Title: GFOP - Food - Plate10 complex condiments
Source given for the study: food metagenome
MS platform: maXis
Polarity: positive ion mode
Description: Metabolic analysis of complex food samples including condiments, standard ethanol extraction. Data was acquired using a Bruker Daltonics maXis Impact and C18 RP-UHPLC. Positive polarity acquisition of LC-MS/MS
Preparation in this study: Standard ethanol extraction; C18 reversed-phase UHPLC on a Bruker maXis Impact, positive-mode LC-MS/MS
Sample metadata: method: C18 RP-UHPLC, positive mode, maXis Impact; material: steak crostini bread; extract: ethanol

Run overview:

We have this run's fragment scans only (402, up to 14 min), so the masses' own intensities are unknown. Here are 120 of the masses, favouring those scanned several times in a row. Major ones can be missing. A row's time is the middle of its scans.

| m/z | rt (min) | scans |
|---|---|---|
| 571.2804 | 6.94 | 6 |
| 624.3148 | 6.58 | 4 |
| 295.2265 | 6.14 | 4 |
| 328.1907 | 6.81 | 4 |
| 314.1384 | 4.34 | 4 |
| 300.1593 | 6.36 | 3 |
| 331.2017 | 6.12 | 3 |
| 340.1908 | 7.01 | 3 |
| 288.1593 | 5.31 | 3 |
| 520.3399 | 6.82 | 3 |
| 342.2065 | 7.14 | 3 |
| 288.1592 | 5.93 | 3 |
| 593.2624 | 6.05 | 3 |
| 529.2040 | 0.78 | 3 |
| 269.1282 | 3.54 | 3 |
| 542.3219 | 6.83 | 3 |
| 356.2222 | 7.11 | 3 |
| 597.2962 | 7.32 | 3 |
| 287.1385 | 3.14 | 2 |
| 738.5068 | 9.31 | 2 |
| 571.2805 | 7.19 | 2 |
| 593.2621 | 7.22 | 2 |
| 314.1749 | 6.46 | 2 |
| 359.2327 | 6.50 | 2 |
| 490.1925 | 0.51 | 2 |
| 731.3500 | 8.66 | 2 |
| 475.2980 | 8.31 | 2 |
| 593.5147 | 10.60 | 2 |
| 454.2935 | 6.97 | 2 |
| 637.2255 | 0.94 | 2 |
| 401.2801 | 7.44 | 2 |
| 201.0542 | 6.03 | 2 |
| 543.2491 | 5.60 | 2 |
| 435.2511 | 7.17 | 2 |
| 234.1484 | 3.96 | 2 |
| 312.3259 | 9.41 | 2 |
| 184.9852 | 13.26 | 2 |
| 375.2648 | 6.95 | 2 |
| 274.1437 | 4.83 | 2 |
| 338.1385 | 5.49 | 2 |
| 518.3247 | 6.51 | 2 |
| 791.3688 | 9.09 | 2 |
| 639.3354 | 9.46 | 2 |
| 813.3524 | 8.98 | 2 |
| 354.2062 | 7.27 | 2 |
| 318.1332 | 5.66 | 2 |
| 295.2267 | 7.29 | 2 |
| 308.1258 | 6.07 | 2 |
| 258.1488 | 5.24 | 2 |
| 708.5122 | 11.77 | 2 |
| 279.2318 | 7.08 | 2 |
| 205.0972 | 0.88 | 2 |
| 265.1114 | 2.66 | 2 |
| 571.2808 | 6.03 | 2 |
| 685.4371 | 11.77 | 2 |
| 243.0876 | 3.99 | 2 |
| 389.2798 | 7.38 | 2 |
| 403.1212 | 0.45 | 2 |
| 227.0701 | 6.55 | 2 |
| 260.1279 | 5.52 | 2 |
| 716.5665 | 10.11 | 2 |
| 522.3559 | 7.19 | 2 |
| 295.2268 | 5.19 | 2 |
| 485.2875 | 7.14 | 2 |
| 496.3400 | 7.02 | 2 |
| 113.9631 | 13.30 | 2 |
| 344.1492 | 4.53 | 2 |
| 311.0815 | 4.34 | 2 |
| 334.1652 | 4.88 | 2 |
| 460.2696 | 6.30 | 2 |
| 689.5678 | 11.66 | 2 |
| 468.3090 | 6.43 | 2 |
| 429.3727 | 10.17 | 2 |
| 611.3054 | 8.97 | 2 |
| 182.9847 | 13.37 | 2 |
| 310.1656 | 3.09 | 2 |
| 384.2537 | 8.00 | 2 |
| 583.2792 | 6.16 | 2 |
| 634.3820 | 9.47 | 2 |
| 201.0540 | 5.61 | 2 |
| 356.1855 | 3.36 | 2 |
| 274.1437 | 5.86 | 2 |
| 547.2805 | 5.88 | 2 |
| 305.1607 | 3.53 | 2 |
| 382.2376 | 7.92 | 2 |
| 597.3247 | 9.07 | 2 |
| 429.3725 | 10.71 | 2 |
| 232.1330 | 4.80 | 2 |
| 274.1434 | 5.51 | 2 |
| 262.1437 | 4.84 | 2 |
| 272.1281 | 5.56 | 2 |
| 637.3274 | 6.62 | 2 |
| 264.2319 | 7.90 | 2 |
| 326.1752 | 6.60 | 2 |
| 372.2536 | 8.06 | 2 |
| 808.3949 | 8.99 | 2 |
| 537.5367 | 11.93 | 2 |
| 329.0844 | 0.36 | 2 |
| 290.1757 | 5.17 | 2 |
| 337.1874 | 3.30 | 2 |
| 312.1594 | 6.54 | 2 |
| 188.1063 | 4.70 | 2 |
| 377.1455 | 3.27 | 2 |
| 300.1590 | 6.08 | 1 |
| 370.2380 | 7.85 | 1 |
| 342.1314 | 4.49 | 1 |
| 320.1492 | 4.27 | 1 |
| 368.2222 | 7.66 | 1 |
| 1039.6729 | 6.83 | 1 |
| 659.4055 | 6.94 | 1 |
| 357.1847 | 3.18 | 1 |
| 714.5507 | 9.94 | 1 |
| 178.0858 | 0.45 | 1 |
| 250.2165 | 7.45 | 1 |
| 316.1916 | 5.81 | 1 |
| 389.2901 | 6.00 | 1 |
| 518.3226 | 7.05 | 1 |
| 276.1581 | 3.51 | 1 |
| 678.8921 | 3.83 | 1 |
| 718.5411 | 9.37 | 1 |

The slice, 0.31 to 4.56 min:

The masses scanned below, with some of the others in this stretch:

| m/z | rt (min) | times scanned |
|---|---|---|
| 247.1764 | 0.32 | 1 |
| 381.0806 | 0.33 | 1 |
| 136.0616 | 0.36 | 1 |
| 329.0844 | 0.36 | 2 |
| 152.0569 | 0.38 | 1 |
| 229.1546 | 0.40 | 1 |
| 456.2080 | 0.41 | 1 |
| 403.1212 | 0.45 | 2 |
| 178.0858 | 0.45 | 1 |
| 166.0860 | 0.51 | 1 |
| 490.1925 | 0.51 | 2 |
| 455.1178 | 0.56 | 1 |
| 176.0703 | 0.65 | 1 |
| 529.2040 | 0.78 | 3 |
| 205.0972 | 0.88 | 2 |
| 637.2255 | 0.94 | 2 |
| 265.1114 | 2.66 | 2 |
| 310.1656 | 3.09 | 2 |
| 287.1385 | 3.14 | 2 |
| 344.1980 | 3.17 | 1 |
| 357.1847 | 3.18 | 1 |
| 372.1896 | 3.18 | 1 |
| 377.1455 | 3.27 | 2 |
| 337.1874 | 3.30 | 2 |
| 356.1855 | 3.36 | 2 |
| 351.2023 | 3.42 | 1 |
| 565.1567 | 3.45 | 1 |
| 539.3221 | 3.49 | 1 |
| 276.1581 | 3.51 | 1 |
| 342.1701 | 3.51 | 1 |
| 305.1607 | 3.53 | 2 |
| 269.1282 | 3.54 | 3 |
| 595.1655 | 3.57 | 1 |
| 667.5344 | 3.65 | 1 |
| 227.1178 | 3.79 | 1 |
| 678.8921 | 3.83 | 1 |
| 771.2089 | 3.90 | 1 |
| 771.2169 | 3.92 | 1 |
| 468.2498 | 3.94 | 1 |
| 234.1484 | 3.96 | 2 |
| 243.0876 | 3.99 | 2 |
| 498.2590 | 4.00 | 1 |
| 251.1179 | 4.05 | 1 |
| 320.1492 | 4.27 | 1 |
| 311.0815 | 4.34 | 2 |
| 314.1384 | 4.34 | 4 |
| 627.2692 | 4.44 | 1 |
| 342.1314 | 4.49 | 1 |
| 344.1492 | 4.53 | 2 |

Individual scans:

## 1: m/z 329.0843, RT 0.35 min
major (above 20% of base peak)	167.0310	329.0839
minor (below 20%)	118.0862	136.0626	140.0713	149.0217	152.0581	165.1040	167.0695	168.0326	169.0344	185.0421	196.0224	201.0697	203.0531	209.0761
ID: Likely formula C12H18O9 ([M+Na]+, ion C12H18NaO9+).
Annotated peaks: 329.0839: C12H18NaO9+ precursor | 203.0531: C6H12NaO6+ | 185.0421: C6H10NaO5+ | 167.0310: C6H8NaO4+
Possible structures for C12H18O9 [M+Na]+ (probability): CC1OC(CO)=C(OC2OC(CO)C(O)C(O)C2O)C1=O (0.06) | Penicitriketo, CC(=O)C1(O)C=C(OC2OC(CO)C(O)C(O)C2O)CO1 (0.04) | CC1=C(OC2OC(CO)C(O)C(O)C2O)C(=O)C(O)CO1 (in silico) (0.03) | not listed (0.87)

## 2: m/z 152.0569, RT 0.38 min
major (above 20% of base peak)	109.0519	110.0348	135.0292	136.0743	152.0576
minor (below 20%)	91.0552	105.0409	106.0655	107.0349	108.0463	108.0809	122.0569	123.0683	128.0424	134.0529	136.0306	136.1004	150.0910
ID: The ion is C5H6N5O+.
Annotated peaks: 152.0576: C5H6N5O+ precursor | 135.0292: C5H3N4O+ | 110.0348: C4H4N3O+ | 107.0349: C4H3N4+

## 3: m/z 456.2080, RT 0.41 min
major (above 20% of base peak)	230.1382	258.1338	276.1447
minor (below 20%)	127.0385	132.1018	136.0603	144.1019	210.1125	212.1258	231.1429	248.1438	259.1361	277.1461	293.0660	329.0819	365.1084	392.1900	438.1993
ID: Likely formula C18H33NO12 ([M+H]+, ion C18H34NO12+).
Annotated peaks: 392.1900: C17H30NO9+ | 276.1447: C12H22NO6+ | 258.1338: C12H20NO5+ | 230.1382: C11H20NO4+ | 210.1125: C11H16NO3+ | 144.1019: C7H14NO2+ | 136.0603: C4H10NO4+ | 132.1018: C6H14NO2+ | 127.0385: C6H7O3+
Possible structures for C18H33NO12 [M+H]+ (probability): CC(C)CC(NCC1(O)OCC(O)C(OC2OC(CO)C(O)C(O)C2O)C1O)C(=O)O (0.23) | CC(C)CC(NCC1(O)OC(CO)C(OC2OC(CO)C(O)C(O)C2O)C1O)C(=O)O (0.13) | not listed (0.64)

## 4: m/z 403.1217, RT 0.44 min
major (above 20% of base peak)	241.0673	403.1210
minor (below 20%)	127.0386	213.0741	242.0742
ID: Ion formula probably C15H24NaO11+.
Annotated peaks: 403.1210: C15H24NaO11+ precursor | 241.0673: C9H14NaO6+ | 127.0386: C6H7O3+

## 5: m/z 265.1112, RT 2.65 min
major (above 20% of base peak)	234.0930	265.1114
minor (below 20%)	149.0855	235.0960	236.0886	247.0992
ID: Ion formula probably C12H17N4OS+.
Annotated peaks: 265.1114: C12H17N4OS+ precursor | 234.0930: C11H14N4S+• | 149.0855: C4H13N4S+

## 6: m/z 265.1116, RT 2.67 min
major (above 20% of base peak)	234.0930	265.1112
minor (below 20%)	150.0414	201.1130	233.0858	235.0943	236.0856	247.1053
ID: Ion formula probably C12H17N4OS+.
Annotated peaks: 265.1112: C12H17N4OS+ precursor | 236.0856: C11H14N3OS+ | 234.0930: C11H14N4S+• | 233.0858: C11H13N4S+ | 201.1130: C11H13N4+

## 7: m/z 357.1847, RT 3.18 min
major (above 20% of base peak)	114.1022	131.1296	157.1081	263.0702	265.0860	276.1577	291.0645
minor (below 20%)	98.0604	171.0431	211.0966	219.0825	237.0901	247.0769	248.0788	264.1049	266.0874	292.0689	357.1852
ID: By mass alone: 157.1081 C6H13N4O+, 114.1022 C5H12N3+, 98.0604 C5H8NO+.

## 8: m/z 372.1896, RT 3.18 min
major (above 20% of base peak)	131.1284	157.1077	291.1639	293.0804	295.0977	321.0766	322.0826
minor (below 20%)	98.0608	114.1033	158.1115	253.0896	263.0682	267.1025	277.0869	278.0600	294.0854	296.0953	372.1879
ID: By mass alone: 157.1077 C6H13N4O+, 131.1284 C5H15N4+.

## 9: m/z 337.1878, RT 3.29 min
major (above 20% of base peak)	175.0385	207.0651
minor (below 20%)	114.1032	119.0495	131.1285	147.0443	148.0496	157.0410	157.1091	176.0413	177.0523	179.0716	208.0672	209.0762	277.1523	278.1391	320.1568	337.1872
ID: Tentatively Sinapoylagmatine, COc1cc(C=CC(=O)NCCCCN=C(N)N)cc(OC)c1O (C16H24N4O4, [M+H]+). Class: Cinnamic acids and derivatives.
Annotated peaks: 337.1872: C16H25N4O4+ precursor | 207.0651: C11H11O4+ | 175.0385: C10H7O3+ | 147.0443: C9H7O2+ | 119.0495: C8H7O+
Possible structures for C16H24N4O4 [M+H]+ (probability): Sinapoylagmatine, COc1cc(C=CC(=O)NCCCCN=C(N)N)cc(OC)c1O (0.66) | not listed (0.34)

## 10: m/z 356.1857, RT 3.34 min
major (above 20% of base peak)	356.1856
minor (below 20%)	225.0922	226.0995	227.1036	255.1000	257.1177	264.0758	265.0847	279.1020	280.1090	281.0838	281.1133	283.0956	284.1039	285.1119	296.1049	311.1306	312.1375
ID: The ion is C21H26NO4+.
Annotated peaks: 356.1856: C21H26NO4+ precursor | 296.1049: C18H16O4+• | 285.1119: C17H17O4+ | 284.1039: C17H16O4+• | 283.0956: C17H15O4+ | 280.1090: C18H16O3+• | 279.1020: C18H15O3+ | 257.1177: C16H17O3+ | 255.1000: C16H15O3+

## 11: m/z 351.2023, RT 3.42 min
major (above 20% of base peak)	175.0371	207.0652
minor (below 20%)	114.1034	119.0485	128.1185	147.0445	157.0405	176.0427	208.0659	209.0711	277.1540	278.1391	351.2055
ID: Likely formula C17H26N4O4 ([M+H]+, ion C17H27N4O4+). Class: Cinnamic acids and derivatives.
Annotated peaks: 351.2055: C17H27N4O4+ precursor | 278.1391: C15H20NO4+ | 207.0652: C11H11O4+ | 175.0371: C8H5N3O2+• | 147.0445: C9H7O2+ | 119.0485: C8H7O+
Possible structures for C17H26N4O4 [M+H]+ (probability): CNC(=N)NCCCCNC(=O)C=Cc1cc(OC)c(O)c(OC)c1 (in silico) (0.11) | not listed (0.89)

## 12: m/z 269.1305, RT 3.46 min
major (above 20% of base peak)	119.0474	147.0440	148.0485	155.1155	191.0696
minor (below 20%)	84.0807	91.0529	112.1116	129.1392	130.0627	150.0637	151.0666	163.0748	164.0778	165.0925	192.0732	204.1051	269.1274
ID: By mass alone: 112.1116 C7H14N+, 84.0807 C5H10N+.

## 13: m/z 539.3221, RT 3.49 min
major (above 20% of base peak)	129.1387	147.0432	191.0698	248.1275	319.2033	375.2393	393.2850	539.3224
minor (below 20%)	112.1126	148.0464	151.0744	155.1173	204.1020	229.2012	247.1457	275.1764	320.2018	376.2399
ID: Likely formula C30H42N4O5 ([M+H]+, ion C30H43N4O5+).
Annotated peaks: 539.3224: C30H43N4O5+ precursor | 393.2850: C21H37N4O3+ | 375.2393: C20H31N4O3+ | 248.1275: C14H18NO3+ | 229.2012: C11H25N4O+ | 204.1020: C12H14NO2+ | 191.0698: C11H11O3+ | 155.1173: C8H15N2O+ | 151.0744: C9H11O2+ | 147.0432: C9H7O2+ | 129.1387: C7H17N2+ | 112.1126: C7H14N+
Possible structures for C30H42N4O5 [M+H]+ (probability): COc1ccc(C=CC(=O)N2CCCCNCCCNC(c3ccc(O)cc3)CC(=O)NCCC2)cc1OC (in silico) (0.13) | not listed (0.87)

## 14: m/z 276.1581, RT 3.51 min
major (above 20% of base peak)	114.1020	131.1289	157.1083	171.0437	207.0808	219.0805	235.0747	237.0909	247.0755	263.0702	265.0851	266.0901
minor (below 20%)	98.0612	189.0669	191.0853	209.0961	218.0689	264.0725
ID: By mass alone: 131.1289 C5H15N4+, 114.1020 C5H12N3+.

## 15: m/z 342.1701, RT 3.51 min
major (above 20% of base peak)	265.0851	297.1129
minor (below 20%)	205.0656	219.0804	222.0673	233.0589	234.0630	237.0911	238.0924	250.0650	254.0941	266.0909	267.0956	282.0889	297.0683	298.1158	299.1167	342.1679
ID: The ion is C20H24NO4+. Class: Aporphines.
Annotated peaks: 342.1679: C20H24NO4+ precursor | 297.1129: C18H17O4+ | 265.0851: C17H13O3+ | 237.0911: C16H13O2+

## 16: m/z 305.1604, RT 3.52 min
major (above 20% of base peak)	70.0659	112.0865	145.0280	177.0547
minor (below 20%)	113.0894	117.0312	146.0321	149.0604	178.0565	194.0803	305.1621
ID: Likely formula C15H20N4O3 ([M+H]+, ion C15H21N4O3+). Class: Cinnamic acids and derivatives.
Annotated peaks: 305.1621: C15H21N4O3+ precursor | 194.0803: C10H12NO3+ | 177.0547: C10H9O3+ | 145.0280: C9H5O2+ | 112.0865: C5H10N3+ | 70.0659: C4H8N+
Possible structures for C15H20N4O3 [M+H]+ (probability): COc1cc(C=CC(=O)NC2CCCN2C(=N)N)ccc1O (in silico) (0.17) | COc1ccc(C=CC(=O)NC2CCCN2C(=N)N)cc1O (0.06) | not listed (0.77)

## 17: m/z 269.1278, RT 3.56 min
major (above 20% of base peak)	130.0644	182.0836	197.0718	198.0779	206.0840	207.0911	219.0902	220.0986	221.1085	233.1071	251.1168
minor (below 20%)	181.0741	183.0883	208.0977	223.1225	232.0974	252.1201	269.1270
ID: [M+H]+ of C16H16N2O2; a weak lead is 5-(9H-pyrido[3,4-b]indol-1-yl)pent-2-ene-1,5-diol, OCC=CCC(O)c1nccc2c1[nH]c1ccccc12 or something close to it. Class: Harmala alkaloids.
Annotated peaks: 269.1270: C16H17N2O2+ precursor | 251.1168: C16H15N2O+ | 233.1071: C16H13N2+ | 223.1225: C15H15N2+ | 220.0986: C15H12N2+• | 219.0902: C15H11N2+ | 207.0911: C14H11N2+ | 206.0840: C14H10N2+• | 198.0779: C12H10N2O+• | 182.0836: C12H10N2+• | 130.0644: C9H8N+
Possible structures for C16H16N2O2 [M+H]+ (probability): 5-(9H-pyrido[3,4-b]indol-1-yl)pent-2-ene-1,5-diol, OCC=CCC(O)c1nccc2c1[nH]c1ccccc12 (0.40) | [(2R,5S)-5-(9H-pyrido[3,4-b]indol-1-yl)oxolan-2-yl]methanol, OCC1CCC(c2nccc3c2[nH]c2ccccc23)O1 (0.08) | C=C(CO)CC(O)c1nccc2c1[nH]c1ccccc12 (in silico) (0.04) | not listed (0.48)

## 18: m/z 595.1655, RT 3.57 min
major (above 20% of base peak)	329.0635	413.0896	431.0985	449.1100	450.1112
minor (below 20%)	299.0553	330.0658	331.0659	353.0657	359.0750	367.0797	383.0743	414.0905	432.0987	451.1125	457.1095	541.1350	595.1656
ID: The ion is C27H31O15+.

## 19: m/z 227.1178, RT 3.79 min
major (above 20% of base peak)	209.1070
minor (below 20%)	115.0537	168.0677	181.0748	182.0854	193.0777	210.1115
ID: The ion is C14H15N2O+.
Annotated peaks: 209.1070: C14H13N2+ | 181.0748: C12H9N2+ | 168.0677: C11H8N2+• | 115.0537: C9H7+

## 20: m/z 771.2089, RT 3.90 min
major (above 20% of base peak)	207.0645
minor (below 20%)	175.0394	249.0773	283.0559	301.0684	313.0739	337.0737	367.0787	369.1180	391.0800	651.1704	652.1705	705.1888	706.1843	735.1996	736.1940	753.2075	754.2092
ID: The ion is C37H39O18+.
Annotated peaks: 651.1704: C33H31O14+ | 391.0800: C22H15O7+ | 369.1180: C17H21O9+ | 367.0787: C20H15O7+ | 207.0645: C11H11O4+ | 175.0394: C10H7O3+

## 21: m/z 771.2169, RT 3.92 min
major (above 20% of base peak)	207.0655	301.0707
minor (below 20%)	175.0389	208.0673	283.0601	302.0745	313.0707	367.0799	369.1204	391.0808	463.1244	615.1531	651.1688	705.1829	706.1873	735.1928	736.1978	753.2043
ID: The ion is C37H39O18+.
Annotated peaks: 753.2043: C37H37O17+ | 735.1928: C37H35O16+ | 705.1829: C36H33O15+ | 651.1688: C33H31O14+ | 615.1531: C26H31O17+ | 463.1244: C22H23O11+ | 391.0808: C22H15O7+ | 367.0799: C20H15O7+ | 313.0707: C17H13O6+ | 301.0707: C16H13O6+ | 283.0601: C16H11O5+ | 207.0655: C11H11O4+ | 175.0389: C10H7O3+

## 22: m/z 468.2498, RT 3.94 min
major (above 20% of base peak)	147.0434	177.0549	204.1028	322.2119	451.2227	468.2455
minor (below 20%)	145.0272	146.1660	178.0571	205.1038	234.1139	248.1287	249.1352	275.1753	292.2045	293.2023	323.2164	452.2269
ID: [M+H]+ of C26H33N3O5; a weak lead is COc1cc(C=CC(=O)NCCCCN(CCCN)C(=O)C=Cc2ccc(O)cc2)ccc1O or something close to it. Class: Cinnamic acids and derivatives.
Annotated peaks: 468.2455: C26H34N3O5+ precursor | 451.2227: C26H31N2O5+ | 322.2119: C17H28N3O3+ | 292.2045: C21H26N+ | 275.1753: C16H23N2O2+ | 248.1287: C14H18NO3+ | 177.0549: C10H9O3+ | 147.0434: C9H7O2+ | 145.0272: C9H5O2+
Possible structures for C26H33N3O5 [M+H]+ (probability): COc1cc(C=CC(=O)NCCCCN(CCCN)C(=O)C=Cc2ccc(O)cc2)ccc1O (0.12) | COc1cc(C=CC(=O)NCCCCNCCCNC(=O)C=Cc2ccc(O)cc2)ccc1O (0.11) | COc1cc(C=CC(=O)N(CCCCN)CCCNC(=O)C=Cc2ccc(O)cc2)ccc1O (0.10) | COc1cc(C=CC(=O)NCCCNCCCCNC(=O)C=Cc2ccc(O)cc2)ccc1O (0.05) | not listed (0.62)

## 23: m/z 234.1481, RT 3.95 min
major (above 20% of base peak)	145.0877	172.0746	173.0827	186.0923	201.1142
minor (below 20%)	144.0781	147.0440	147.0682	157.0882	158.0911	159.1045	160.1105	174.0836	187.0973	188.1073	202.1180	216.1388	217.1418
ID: The ion is C14H20NO2+. Class: Indoles and derivatives.
Annotated peaks: 201.1142: C13H15NO+• | 188.1073: C12H14NO+ | 173.0827: C11H11NO+• | 172.0746: C11H10NO+ | 145.0877: C10H11N+•

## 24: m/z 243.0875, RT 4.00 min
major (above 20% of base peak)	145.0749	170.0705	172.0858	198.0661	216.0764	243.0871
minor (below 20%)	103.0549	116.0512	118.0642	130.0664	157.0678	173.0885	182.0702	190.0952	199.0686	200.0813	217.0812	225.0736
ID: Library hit: lumichrome; C12H10N4O2; [M+H]+; c1(C)cc2nc3[nH]c(=O)[nH]c(=O)c3nc2cc1C. Belongs to Organoheterocyclic compounds > Pteridines and derivatives.
Annotated peaks: 243.0871: C12H11N4O2+ precursor | 216.0764: C11H10N3O2+ | 200.0813: C11H10N3O+ | 198.0661: C11H8N3O+ | 182.0702: C11H8N3+ | 172.0858: C10H10N3+ | 170.0705: C10H8N3+ | 145.0749: C9H9N2+ | 118.0642: C8H8N+ | 103.0549: C8H7+

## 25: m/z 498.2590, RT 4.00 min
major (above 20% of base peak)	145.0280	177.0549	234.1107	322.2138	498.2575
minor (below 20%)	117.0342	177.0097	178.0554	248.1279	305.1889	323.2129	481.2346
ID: The ion is C27H36N3O6+. Class: Phenols.
Annotated peaks: 498.2575: C27H36N3O6+ precursor | 322.2138: C19H30O4+• | 305.1889: C22H25O+ | 248.1279: C14H18NO3+ | 177.0549: C10H9O3+ | 145.0280: C9H5O2+ | 117.0342: C8H5O+

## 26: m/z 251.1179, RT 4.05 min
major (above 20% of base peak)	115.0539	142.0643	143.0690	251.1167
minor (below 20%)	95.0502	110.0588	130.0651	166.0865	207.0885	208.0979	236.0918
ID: Likely formula C16H14N2O ([M+H]+, ion C16H15N2O+). Class: Quinolines and derivatives.
Annotated peaks: 251.1167: C16H15N2O+ precursor | 142.0643: C10H8N+ | 130.0651: C9H8N+ | 115.0539: C9H7+ | 110.0588: C6H8NO+
Possible structures for C16H14N2O [M+H]+ (probability): 2-[(2-methylquinolin-4-yl)amino]phenol, Cc1cc(Nc2ccccc2O)c2ccccc2n1 (0.11) | not listed (0.89)

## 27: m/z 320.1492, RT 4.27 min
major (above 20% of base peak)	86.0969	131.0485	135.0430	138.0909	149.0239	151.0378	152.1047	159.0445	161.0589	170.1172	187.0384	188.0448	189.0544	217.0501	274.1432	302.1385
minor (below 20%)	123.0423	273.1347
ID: Tentatively O=C(C=CC(O)C(O)c1ccc2c(c1)OCO2)N1CCCCC1 (C17H21NO5, [M+H]+). Class: Benzodioxoles.
Annotated peaks: 302.1385: C17H20NO4+ | 274.1432: C16H20NO3+ | 273.1347: C16H19NO3+• | 189.0544: C11H9O3+ | 187.0384: C11H7O3+ | 170.1172: C9H16NO2+ | 161.0589: C10H9O2+ | 159.0445: C10H7O2+ | 151.0378: C8H7O3+ | 149.0239: C8H5O3+ | 138.0909: C8H12NO+ | 135.0430: C8H7O2+ | 131.0485: C9H7O+ | 86.0969: C5H12N+
Possible structures for C17H21NO5 [M+H]+ (probability): O=C(C=CC(O)C(O)c1ccc2c(c1)OCO2)N1CCCCC1 (0.56) | O=C(C(O)C(O)C=Cc1ccc2c(c1)OCO2)N1CCCCC1 (0.08) | not listed (0.36)

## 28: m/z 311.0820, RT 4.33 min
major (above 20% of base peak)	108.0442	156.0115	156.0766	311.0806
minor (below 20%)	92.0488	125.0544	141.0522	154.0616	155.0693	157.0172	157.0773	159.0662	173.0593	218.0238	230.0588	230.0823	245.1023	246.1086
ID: Likely Sulfadimethoxine, COc1cc(NS(=O)(=O)c2ccc(N)cc2)nc(OC)n1 (C12H14N4O4S, [M+H]+). Class: Benzene and substituted derivatives.
Annotated peaks: 311.0806: C12H15N4O4S+ precursor | 245.1023: C12H13N4O2+ | 156.0766: C6H10N3O2+ (piece *Nc1cc(OC)nc(OC)n1) | 156.0115: C6H6NO2S+ (piece *S(=O)(=O)c1ccc(N)cc1) | 155.0693: C8H11O3+ | 154.0616: C6H8N3O2+ (piece *Nc1cc(OC)nc(OC)n1) | 108.0442: C6H6NO+ | 92.0488: C6H6N+ (piece *c1ccc(N)cc1)
Possible structures for C12H14N4O4S [M+H]+ (probability): Sulfadimethoxine, COc1cc(NS(=O)(=O)c2ccc(N)cc2)nc(OC)n1 (0.79) | sulphamoprine, COc1cc(OC)nc(NS(=O)(=O)c2ccc(N)cc2)n1 (0.09) | Sulfadoxine, COc1ncnc(NS(=O)(=O)c2ccc(N)cc2)c1OC (0.05) | not listed (0.07)

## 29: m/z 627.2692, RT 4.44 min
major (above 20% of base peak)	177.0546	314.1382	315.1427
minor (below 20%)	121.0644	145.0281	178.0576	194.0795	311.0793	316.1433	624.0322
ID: The ion is C36H39N2O8+. Class: Phenols.
Annotated peaks: 314.1382: C18H20NO4+ | 177.0546: C10H9O3+ | 121.0644: C8H9O+

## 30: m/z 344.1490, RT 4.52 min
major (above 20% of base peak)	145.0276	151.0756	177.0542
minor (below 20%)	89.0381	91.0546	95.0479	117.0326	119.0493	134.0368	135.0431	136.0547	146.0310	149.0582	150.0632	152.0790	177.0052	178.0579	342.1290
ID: n-feruloyl-3-methoxytyramine, C19H21NO5, [M+H]+, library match (level 2). SMILES OC(C=Cc1ccc(O)c(OC)c1)=NCCc1ccc(O)c(OC)c1. Compound class: Phenylpropanoids and polyketides > Cinnamic acids and derivatives.
Annotated peaks: 177.0542: C10H9O3+ | 151.0756: C9H11O2+ | 145.0276: C9H5O2+ | 135.0431: C8H7O2+ | 119.0493: C8H7O+ | 117.0326: C8H5O+ | 95.0479: C6H7O+

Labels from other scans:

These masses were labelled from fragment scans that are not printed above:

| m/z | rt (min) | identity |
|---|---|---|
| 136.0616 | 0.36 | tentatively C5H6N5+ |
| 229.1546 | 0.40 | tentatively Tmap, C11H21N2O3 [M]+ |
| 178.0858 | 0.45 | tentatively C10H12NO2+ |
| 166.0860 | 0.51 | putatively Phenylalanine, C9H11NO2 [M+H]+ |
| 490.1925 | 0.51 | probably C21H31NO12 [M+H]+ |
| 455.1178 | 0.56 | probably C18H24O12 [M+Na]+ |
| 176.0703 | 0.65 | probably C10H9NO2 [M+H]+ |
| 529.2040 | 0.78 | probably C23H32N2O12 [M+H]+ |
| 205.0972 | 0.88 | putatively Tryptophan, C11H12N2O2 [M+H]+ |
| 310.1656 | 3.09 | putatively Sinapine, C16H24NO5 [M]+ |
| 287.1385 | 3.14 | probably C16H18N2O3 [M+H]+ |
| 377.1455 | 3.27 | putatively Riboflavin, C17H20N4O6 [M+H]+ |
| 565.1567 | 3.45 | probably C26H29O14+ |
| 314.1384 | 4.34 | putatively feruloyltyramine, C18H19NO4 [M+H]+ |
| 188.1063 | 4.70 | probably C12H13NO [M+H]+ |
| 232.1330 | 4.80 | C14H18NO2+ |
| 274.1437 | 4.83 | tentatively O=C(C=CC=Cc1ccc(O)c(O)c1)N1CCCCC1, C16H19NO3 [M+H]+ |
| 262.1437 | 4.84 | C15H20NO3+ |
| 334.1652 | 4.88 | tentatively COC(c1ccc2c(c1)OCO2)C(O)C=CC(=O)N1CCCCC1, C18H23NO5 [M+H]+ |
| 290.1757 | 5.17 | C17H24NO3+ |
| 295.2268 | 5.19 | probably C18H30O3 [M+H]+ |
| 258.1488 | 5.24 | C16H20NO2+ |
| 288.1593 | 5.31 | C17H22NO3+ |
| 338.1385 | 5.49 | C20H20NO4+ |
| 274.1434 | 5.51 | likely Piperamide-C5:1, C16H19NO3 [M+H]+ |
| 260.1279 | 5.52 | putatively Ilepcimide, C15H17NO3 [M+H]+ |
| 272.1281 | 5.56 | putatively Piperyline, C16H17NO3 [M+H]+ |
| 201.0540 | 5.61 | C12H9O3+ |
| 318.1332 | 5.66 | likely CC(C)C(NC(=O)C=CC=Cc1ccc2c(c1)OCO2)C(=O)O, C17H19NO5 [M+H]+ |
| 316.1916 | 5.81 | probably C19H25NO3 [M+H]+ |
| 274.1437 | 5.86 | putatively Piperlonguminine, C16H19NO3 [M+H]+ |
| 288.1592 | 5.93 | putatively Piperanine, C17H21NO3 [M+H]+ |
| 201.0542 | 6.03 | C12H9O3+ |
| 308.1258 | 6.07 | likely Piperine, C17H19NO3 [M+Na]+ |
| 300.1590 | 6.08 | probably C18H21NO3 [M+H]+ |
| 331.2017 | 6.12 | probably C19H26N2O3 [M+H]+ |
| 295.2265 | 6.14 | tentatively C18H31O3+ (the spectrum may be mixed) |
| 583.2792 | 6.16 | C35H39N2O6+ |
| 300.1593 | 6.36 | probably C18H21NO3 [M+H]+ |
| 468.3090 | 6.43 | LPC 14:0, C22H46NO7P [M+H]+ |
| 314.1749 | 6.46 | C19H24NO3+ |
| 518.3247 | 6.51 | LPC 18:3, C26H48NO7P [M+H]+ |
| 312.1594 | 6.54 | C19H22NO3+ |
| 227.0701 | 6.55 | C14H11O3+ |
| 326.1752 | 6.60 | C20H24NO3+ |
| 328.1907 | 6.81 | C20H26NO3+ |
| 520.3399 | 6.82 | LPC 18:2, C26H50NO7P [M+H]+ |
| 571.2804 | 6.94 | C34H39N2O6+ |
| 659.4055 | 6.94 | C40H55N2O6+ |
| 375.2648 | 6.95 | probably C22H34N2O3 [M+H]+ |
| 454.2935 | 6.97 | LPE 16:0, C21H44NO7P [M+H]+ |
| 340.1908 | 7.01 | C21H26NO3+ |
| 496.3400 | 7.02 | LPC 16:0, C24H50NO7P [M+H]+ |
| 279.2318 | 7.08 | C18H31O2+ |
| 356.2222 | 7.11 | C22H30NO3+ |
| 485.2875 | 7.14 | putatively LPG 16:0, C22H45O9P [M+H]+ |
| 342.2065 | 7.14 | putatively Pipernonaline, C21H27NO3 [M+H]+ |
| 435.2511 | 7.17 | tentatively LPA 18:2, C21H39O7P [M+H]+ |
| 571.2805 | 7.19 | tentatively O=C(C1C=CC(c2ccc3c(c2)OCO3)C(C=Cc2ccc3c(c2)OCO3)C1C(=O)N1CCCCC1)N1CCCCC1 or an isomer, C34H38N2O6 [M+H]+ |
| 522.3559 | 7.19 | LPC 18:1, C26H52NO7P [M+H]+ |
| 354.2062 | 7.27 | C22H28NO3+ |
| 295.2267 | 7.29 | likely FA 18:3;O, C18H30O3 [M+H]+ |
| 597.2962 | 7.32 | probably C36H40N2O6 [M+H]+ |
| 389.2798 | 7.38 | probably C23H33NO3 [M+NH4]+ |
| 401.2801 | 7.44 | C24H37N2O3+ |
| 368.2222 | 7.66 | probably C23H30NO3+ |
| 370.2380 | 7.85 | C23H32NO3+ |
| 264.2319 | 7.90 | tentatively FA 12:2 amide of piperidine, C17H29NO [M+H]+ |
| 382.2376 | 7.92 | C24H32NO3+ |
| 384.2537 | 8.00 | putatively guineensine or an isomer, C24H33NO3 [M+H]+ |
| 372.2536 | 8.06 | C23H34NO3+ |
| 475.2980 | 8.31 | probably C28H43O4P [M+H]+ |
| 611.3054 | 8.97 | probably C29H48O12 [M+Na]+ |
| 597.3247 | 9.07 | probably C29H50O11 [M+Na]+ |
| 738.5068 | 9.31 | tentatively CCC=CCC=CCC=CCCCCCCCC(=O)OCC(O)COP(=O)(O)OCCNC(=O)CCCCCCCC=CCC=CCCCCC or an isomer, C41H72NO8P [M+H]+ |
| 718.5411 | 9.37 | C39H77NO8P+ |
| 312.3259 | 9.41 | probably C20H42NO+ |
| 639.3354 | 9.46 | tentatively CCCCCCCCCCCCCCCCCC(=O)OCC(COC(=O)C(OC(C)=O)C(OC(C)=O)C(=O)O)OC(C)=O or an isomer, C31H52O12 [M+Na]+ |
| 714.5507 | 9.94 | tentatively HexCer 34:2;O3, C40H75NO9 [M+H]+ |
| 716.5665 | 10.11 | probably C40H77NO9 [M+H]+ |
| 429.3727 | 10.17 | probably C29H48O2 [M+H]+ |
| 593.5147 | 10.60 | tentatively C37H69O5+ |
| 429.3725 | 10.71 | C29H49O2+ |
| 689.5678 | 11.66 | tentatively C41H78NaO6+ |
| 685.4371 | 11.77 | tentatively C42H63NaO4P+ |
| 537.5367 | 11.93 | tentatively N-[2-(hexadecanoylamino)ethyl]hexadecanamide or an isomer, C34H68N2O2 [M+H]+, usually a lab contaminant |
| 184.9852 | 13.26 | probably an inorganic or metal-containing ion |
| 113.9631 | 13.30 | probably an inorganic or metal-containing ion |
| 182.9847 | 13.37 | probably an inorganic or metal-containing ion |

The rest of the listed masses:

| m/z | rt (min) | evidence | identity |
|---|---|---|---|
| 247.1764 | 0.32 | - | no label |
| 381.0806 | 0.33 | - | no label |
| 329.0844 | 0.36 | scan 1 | probably C12H18O9 [M+Na]+ |
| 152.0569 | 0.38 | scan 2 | C5H6N5O+ |
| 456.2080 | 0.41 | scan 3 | probably C18H33NO12 [M+H]+ |
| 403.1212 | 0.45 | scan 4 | tentatively C15H24NaO11+ |
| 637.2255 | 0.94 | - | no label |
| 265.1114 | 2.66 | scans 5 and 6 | tentatively C12H17N4OS+ |
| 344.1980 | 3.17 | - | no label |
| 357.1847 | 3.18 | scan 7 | no label |
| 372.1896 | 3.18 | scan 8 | no label |
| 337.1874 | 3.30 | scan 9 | tentatively Sinapoylagmatine, C16H24N4O4 [M+H]+ |
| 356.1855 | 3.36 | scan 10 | C21H26NO4+ |
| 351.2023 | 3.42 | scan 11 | probably C17H26N4O4 [M+H]+ |
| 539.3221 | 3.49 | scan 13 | probably C30H42N4O5 [M+H]+ |
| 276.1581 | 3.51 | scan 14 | no label |
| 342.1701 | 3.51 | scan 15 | C20H24NO4+ |
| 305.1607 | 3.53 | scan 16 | probably C15H20N4O3 [M+H]+ |
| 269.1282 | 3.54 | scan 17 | tentatively 5-(9H-pyrido[3,4-b]indol-1-yl)pent-2-ene-1,5-diol or an isomer, C16H16N2O2 [M+H]+ |
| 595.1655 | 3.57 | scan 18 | probably C27H31O15+ |
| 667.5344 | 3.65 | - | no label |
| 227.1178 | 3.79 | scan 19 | C14H15N2O+ |
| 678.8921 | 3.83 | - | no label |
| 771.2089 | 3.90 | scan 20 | C37H39O18+ |
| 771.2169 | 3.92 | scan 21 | C37H39O18+ |
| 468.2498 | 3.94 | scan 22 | tentatively COc1cc(C=CC(=O)NCCCCN(CCCN)C(=O)C=Cc2ccc(O)cc2)ccc1O or an isomer, C26H33N3O5 [M+H]+ |
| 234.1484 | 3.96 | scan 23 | C14H20NO2+ |
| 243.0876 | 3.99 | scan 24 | putatively lumichrome, C12H10N4O2 [M+H]+ |
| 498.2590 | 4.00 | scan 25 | C27H36N3O6+ |
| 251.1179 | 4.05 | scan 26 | probably C16H14N2O [M+H]+ |
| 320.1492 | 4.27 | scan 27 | tentatively O=C(C=CC(O)C(O)c1ccc2c(c1)OCO2)N1CCCCC1, C17H21NO5 [M+H]+ |
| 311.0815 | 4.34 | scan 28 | likely Sulfadimethoxine, C12H14N4O4S [M+H]+, often an added standard |
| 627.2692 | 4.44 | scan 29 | C36H39N2O8+ |
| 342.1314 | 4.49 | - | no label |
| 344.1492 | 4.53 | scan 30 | putatively n-feruloyl-3-methoxytyramine, C19H21NO5 [M+H]+ |
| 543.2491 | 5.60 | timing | probably [2M+H]+ of the molecule that gives 272.1281 (putatively Piperyline) |
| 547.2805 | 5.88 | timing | probably [2M+H]+ of the molecule that gives 274.1437 (putatively Piperlonguminine) |
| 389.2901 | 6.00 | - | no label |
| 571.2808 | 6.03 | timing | probably [2M+H]+ of the molecule that gives 308.1258 (likely Piperine) |
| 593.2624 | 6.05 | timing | probably [2M+Na]+ of the molecule that gives 308.1258 (likely Piperine) |
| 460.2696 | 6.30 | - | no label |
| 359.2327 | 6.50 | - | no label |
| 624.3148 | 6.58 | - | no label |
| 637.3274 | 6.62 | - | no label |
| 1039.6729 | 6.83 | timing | probably [2M+H]+ of the molecule that gives 520.3399 (LPC 18:2) |
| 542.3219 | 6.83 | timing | probably [M+Na]+ of the molecule that gives 520.3399 (LPC 18:2) |
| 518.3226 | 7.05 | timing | probably [M+Na]+ of the molecule that gives 496.3400 (LPC 16:0) |
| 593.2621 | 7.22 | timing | probably [M+Na]+ of the molecule that gives 571.2805 (C34H38N2O6) |
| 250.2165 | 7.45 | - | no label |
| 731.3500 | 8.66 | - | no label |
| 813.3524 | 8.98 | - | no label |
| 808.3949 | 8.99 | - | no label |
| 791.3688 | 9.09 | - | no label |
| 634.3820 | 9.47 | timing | probably [M+NH4]+ of the molecule that gives 639.3354 (C31H52O12) |
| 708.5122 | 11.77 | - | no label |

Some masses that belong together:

- At 5.56 min, 2 masses probably come from one molecule, putatively Piperyline (C16H17NO3): 272.1281 [M+H]+ and 543.2491 [2M+H]+.
- At 5.86 min, 2 masses probably come from one molecule, putatively Piperlonguminine (C16H19NO3): 274.1437 [M+H]+ and 547.2805 [2M+H]+.
- At 6.07 min, 3 masses probably come from one molecule, likely Piperine (C17H19NO3): 308.1258 [M+Na]+, 571.2808 [2M+H]+ and 593.2624 [2M+Na]+.
- At 6.82 min, 3 masses probably come from one molecule, LPC 18:2 (C26H50NO7P): 520.3399 [M+H]+, 542.3219 [M+Na]+ and 1039.6729 [2M+H]+.
- At 7.02 min, 2 masses probably come from one molecule, LPC 16:0 (C24H50NO7P): 496.3400 [M+H]+ and 518.3226 [M+Na]+.
- At 7.19 min, 2 masses probably come from one molecule, tentatively O=C(C1C=CC(c2ccc3c(c2)OCO3)C(C=Cc2ccc3c(c2)OCO3)C1C(=O)N1CCCCC1)N1CCCCC1 or an isomer (C34H38N2O6): 571.2805 [M+H]+ and 593.2621 [M+Na]+.
- At 9.46 min, 2 masses probably come from one molecule, tentatively CCCCCCCCCCCCCCCCCC(=O)OCC(COC(=O)C(OC(C)=O)C(OC(C)=O)C(=O)O)OC(C)=O or an isomer (C31H52O12): 639.3354 [M+Na]+ and 634.3820 [M+NH4]+.